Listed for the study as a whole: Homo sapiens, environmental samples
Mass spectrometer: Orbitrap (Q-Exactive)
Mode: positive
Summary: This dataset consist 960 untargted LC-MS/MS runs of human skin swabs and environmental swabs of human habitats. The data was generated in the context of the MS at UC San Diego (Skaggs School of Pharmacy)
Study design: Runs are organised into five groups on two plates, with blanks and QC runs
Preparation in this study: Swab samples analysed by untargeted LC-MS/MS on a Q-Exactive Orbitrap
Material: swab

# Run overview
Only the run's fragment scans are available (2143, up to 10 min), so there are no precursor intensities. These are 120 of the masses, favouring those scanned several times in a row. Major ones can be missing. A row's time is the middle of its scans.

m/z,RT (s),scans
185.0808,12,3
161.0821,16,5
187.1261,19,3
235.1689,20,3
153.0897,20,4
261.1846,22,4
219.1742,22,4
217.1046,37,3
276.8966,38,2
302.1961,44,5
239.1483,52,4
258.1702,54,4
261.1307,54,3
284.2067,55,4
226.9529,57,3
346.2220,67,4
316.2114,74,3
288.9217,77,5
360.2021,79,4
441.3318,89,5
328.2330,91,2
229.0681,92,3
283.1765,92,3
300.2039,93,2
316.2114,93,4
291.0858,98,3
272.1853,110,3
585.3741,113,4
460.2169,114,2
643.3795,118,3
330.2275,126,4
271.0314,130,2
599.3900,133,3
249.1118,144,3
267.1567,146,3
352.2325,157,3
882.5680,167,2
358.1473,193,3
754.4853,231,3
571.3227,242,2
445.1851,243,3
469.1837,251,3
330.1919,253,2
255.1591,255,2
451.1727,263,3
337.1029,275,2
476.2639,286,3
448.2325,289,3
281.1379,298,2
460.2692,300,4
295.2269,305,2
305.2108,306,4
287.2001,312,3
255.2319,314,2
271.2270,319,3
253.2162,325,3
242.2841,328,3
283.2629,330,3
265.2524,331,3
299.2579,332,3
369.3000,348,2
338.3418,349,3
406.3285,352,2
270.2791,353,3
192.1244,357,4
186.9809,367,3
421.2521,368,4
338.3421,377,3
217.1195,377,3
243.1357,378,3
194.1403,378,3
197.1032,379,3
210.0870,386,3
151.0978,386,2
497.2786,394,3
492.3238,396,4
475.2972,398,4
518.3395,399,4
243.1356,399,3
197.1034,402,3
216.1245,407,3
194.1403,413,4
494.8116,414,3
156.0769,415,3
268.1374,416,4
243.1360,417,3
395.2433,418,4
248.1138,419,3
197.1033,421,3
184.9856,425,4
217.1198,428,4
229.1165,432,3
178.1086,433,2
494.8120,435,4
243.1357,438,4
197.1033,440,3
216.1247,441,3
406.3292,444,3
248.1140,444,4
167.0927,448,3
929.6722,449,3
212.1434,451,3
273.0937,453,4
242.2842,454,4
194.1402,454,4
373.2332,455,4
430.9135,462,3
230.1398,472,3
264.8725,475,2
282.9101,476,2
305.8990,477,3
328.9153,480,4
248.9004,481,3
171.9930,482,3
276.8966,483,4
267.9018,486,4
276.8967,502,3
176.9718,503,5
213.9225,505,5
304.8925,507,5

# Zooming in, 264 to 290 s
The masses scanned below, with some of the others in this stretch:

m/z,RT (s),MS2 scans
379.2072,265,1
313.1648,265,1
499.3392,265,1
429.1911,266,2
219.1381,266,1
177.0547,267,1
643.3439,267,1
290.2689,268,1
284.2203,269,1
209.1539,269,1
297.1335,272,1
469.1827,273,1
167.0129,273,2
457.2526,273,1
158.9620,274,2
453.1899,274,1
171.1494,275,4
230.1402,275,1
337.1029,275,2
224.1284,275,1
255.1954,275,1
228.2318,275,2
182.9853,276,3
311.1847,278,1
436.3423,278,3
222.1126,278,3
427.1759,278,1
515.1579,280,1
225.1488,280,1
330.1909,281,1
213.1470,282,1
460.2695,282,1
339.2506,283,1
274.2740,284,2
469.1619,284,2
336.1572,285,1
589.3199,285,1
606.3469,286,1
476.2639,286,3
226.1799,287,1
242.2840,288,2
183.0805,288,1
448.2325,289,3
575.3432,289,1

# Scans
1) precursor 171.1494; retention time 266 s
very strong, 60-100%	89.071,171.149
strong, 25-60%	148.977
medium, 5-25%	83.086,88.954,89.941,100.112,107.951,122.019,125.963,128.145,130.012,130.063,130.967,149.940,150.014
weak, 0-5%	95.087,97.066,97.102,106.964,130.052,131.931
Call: Tentative composition C9H19N2O+.

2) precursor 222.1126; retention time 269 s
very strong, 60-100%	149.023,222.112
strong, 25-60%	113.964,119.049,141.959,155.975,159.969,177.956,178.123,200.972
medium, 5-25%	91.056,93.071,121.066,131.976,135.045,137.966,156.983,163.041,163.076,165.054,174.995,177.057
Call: The ion is C12H16NO3+. This scan alone may not settle the call. Much of the strong signal is not assigned to this ion.

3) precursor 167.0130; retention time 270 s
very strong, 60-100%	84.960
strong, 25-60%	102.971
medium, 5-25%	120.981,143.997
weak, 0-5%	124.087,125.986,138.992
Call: Likely inorganic or metal-containing ion.

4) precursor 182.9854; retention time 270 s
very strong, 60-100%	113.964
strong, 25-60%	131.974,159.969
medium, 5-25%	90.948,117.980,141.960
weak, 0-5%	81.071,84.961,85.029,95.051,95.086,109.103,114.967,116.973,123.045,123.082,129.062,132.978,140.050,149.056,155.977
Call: Likely inorganic or metal-containing ion.

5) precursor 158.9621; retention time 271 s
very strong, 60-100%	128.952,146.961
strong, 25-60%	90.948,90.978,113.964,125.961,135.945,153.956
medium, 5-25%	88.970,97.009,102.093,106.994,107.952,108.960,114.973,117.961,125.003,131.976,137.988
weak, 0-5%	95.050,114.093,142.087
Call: Likely salt cluster ion.

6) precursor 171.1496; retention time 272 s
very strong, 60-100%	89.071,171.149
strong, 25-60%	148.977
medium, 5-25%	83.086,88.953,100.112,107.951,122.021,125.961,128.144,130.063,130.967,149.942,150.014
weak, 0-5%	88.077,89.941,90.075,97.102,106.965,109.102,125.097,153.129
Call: Likely formula C9H18N2O ([M+H]+, ion C9H19N2O+).

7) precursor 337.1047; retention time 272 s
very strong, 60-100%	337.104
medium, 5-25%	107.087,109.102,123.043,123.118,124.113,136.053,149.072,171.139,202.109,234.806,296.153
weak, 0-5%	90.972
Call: The ion is C18H18NaO5+. This ion alone may not settle the call.

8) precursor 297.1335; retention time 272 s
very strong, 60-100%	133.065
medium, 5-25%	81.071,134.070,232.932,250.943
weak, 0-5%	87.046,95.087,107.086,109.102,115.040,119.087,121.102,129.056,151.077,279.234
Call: Likely formula C15H20O6 ([M+H]+, ion C15H21O6+).
Peaks:
- 133.065: C9H9O+ loss of C6H12O5

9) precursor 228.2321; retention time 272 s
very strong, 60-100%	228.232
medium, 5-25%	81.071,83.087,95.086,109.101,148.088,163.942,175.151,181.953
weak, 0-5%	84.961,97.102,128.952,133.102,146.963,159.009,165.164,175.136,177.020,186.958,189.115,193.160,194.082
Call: Tentative composition C14H30NO+.

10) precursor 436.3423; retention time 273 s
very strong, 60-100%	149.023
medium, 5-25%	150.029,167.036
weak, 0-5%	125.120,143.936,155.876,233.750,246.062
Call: The ion is C26H46NO4+. Class: Benzene and substituted derivatives. This scan alone may not settle the call.
Structure candidates for C26H42O4 [M+NH4]+, most likely first:
- 0.10 Dinonyl phthalate, CCCCCCCCCOC(=O)c1ccccc1C(=O)OCCCCCCCCC
- 0.06 2-octadecoxycarbonylbenzoic acid, CCCCCCCCCCCCCCCCCCOC(=O)c1ccccc1C(=O)O
- 0.05 bis(2-ethylheptyl) benzene-1,2-dicarboxylate, CCCCCC(CC)COC(=O)c1ccccc1C(=O)OCC(CC)CCCCC
- 0.04 Octyl decyl phthalate, CCCCCCCCCCOC(=O)c1ccccc1C(=O)OCCCCCCCC
- 0.04 2-(16-methylheptadecan-7-yloxycarbonyl)benzoic acid, CCCCCCC(CCCCCCCCC(C)C)OC(=O)c1ccccc1C(=O)O
- 0.71 not listed
Peaks:
- 149.023: C8H5O3+

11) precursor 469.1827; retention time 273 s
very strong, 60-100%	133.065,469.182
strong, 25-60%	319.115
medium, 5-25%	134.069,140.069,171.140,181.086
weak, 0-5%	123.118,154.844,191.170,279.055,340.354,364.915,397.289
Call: Low-mass fragments fit 133.065 C9H9O+.

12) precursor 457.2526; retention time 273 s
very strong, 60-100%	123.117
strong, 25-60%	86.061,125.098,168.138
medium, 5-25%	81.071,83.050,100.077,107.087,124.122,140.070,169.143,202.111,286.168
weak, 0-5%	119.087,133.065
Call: Low-mass fragments fit 168.138 C10H18NO+, 123.117 C9H15+.

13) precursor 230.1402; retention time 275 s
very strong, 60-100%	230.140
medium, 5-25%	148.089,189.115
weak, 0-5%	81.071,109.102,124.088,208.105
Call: The ion is C12H16N5+. This scan alone may not settle the call.

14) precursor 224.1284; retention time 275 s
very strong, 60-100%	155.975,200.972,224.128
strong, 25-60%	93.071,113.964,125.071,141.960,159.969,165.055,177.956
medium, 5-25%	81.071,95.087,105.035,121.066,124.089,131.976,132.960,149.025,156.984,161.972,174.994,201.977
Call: Tentative composition C12H18NO3+. This spectrum alone may not be enough to confirm it. Much of the strong signal is not assigned to this ion.

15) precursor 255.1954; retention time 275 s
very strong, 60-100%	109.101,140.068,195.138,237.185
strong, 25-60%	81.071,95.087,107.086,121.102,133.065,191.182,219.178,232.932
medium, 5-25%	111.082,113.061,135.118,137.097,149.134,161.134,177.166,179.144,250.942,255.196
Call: Likely formula C15H26O3 ([M+H]+, ion C15H27O3+).
Peaks:
- 95.087: C7H11+ loss of C8H16O3
- 107.086: C8H11+ loss of C7H16O3
- 109.101: C8H13+ loss of C7H14O3
- 121.102: C9H13+ loss of C6H14O3
- 133.065: C9H9O+
- 135.118: C10H15+ loss of C5H12O3
- 137.097: C9H13O+ loss of C6H14O2
- 179.144: C12H19O+ loss of C3H8O2
- 195.138: C12H19O2+ loss of C3H8O
- 237.185: C15H25O2+ loss of H2O
- 255.196: C15H27O3+ (precursor)

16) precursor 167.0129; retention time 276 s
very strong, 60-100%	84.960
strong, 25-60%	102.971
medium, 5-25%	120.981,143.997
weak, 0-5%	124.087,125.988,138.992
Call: Likely inorganic or metal-containing ion.

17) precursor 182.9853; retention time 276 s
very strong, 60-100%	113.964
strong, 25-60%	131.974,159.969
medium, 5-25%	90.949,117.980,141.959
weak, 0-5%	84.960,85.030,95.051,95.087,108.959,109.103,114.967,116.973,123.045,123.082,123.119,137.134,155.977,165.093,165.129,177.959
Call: Likely inorganic or metal-containing ion.

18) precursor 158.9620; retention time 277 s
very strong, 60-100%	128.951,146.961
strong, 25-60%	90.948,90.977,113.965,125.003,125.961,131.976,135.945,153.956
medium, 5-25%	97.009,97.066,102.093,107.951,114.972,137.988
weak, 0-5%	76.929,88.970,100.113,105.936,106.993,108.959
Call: Likely salt cluster ion.

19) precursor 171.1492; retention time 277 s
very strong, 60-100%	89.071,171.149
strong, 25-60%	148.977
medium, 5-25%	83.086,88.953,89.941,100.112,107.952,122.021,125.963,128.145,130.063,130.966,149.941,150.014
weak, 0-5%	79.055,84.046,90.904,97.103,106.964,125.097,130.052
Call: Likely formula C9H18N2O ([M+H]+, ion C9H19N2O+).

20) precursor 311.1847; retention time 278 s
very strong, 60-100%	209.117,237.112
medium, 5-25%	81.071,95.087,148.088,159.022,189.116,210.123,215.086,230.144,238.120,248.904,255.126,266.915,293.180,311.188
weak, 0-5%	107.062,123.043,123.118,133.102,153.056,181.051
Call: Tentative composition C17H27O5+.
Peaks:
- 95.087: C7H11+
- 123.118: C9H15+ loss of C8H12O5
- 133.102: C10H13+ loss of C7H14O5
- 148.088: C10H12O+•
- 209.117: C12H17O3+ loss of C5H10O2
- 237.112: C13H17O4+ loss of C4H10O
- 238.120: C13H18O4+•
- 311.188: C17H27O5+ (precursor)

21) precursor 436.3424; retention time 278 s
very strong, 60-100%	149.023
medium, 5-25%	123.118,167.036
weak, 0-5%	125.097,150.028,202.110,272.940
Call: Likely formula C26H42O4 ([M+NH4]+, ion C26H46NO4+).
Structure candidates for C26H42O4 [M+NH4]+, most likely first:
- 0.10 Dinonyl phthalate, CCCCCCCCCOC(=O)c1ccccc1C(=O)OCCCCCCCCC
- 0.03 dinonan-2-yl benzene-1,3-dicarboxylate, CCCCCCCC(C)OC(=O)c1cccc(C(=O)OC(C)CCCCCCC)c1
- 0.03 Di(2,6-dimethyl-4-heptyl) phthalate, CC(C)CC(CC(C)C)OC(=O)c1ccccc1C(=O)OC(CC(C)C)CC(C)C
- 0.84 not listed
Peaks:
- 123.118: C9H15+
- 125.097: C8H13O+
- 149.023: C8H5O3+

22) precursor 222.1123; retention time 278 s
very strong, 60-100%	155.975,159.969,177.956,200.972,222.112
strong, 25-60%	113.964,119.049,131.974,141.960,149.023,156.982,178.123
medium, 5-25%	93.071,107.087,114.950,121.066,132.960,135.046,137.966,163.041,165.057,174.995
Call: The ion is C12H16NO3+. This scan alone may not settle the call. Much of the strong signal is not assigned to this ion.

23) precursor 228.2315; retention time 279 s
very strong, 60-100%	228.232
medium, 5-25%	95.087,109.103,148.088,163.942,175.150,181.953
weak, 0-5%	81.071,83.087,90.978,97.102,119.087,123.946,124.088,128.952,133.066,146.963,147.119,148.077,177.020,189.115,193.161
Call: The ion is C14H30NO+. This scan alone may not settle the call.

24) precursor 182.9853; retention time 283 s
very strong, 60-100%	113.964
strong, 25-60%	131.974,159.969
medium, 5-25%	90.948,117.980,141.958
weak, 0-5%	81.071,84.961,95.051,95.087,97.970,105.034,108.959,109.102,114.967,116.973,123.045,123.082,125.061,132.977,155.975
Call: Likely inorganic or metal-containing ion.

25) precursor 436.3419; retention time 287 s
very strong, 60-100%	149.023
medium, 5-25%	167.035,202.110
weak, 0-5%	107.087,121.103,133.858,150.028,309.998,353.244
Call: The ion is C26H46NO4+. Class: Benzene and substituted derivatives. This scan alone may not settle the call.
Structure candidates for C26H42O4 [M+NH4]+, most likely first:
- 0.20 Dinonyl phthalate, CCCCCCCCCOC(=O)c1ccccc1C(=O)OCCCCCCCCC
- 0.06 2-octadecoxycarbonylbenzoic acid, CCCCCCCCCCCCCCCCCCOC(=O)c1ccccc1C(=O)O
- 0.04 2-(16-methylheptadecan-7-yloxycarbonyl)benzoic acid, CCCCCCC(CCCCCCCCC(C)C)OC(=O)c1ccccc1C(=O)O
- 0.03 Octyl decyl phthalate, CCCCCCCCCCOC(=O)c1ccccc1C(=O)OCCCCCCCC
- 0.03 2-(2-methylheptadecan-4-yloxycarbonyl)benzoic acid, CCCCCCCCCCCCCC(CC(C)C)OC(=O)c1ccccc1C(=O)O
- 0.64 not listed
Peaks:
- 149.023: C8H5O3+
- 167.035: C8H7O4+

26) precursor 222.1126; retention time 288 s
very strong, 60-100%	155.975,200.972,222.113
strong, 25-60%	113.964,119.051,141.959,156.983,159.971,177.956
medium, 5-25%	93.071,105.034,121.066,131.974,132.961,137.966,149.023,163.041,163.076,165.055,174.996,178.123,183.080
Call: The ion is C12H16NO3+. This scan alone may not settle the call. Much of the strong signal is not assigned to this ion.

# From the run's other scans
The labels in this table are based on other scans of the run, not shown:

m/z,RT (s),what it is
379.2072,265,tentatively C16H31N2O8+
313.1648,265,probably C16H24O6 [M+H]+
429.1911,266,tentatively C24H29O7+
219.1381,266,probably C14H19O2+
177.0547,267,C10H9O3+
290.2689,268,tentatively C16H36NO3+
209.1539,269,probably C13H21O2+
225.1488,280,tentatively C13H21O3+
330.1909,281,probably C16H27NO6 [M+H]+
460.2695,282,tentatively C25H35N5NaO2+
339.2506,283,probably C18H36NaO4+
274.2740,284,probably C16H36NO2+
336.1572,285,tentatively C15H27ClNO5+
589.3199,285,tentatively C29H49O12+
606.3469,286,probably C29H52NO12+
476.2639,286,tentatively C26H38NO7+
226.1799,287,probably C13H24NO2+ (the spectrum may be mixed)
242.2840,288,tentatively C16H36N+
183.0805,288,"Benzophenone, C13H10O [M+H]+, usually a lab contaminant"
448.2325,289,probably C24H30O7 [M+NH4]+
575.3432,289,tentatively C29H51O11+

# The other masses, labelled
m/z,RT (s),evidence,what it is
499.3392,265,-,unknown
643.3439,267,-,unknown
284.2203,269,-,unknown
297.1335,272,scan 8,probably C15H20O6 [M+H]+
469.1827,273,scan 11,unknown
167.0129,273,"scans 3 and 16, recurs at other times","probably an inorganic or metal-containing ion (perhaps background, or a peak's tail)"
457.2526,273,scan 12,unknown
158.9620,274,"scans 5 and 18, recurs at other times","probably a salt cluster ion (perhaps background, or a peak's tail)"
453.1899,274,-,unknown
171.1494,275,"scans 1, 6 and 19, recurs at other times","probably C9H18N2O [M+H]+ (perhaps background, or a peak's tail)"
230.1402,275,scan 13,probably C12H16N5+
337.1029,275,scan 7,probably C18H18NaO5+
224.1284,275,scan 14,tentatively C12H18NO3+ (the spectrum may be mixed)
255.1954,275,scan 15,probably C15H26O3 [M+H]+
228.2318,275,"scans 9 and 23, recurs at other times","tentatively C14H30NO+ (perhaps background, or a peak's tail)"
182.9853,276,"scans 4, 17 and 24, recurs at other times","probably an inorganic or metal-containing ion (perhaps background, or a peak's tail)"
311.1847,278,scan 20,tentatively C17H27O5+
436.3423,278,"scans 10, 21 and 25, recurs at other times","probably C26H42O4 [M+NH4]+ (perhaps background, or a peak's tail)"
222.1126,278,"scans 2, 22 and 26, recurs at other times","probably C12H16NO3+ (the spectrum may be mixed) (perhaps background, or a peak's tail)"
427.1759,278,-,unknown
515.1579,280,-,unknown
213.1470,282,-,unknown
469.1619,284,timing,probably [M+K]+ of the molecule that gives 448.2325 (C24H30O7)

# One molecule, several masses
- At 289 s, 2 masses probably come from one molecule, C24H30O7: 448.2325 [M+NH4]+ and 469.1619 [M+K]+.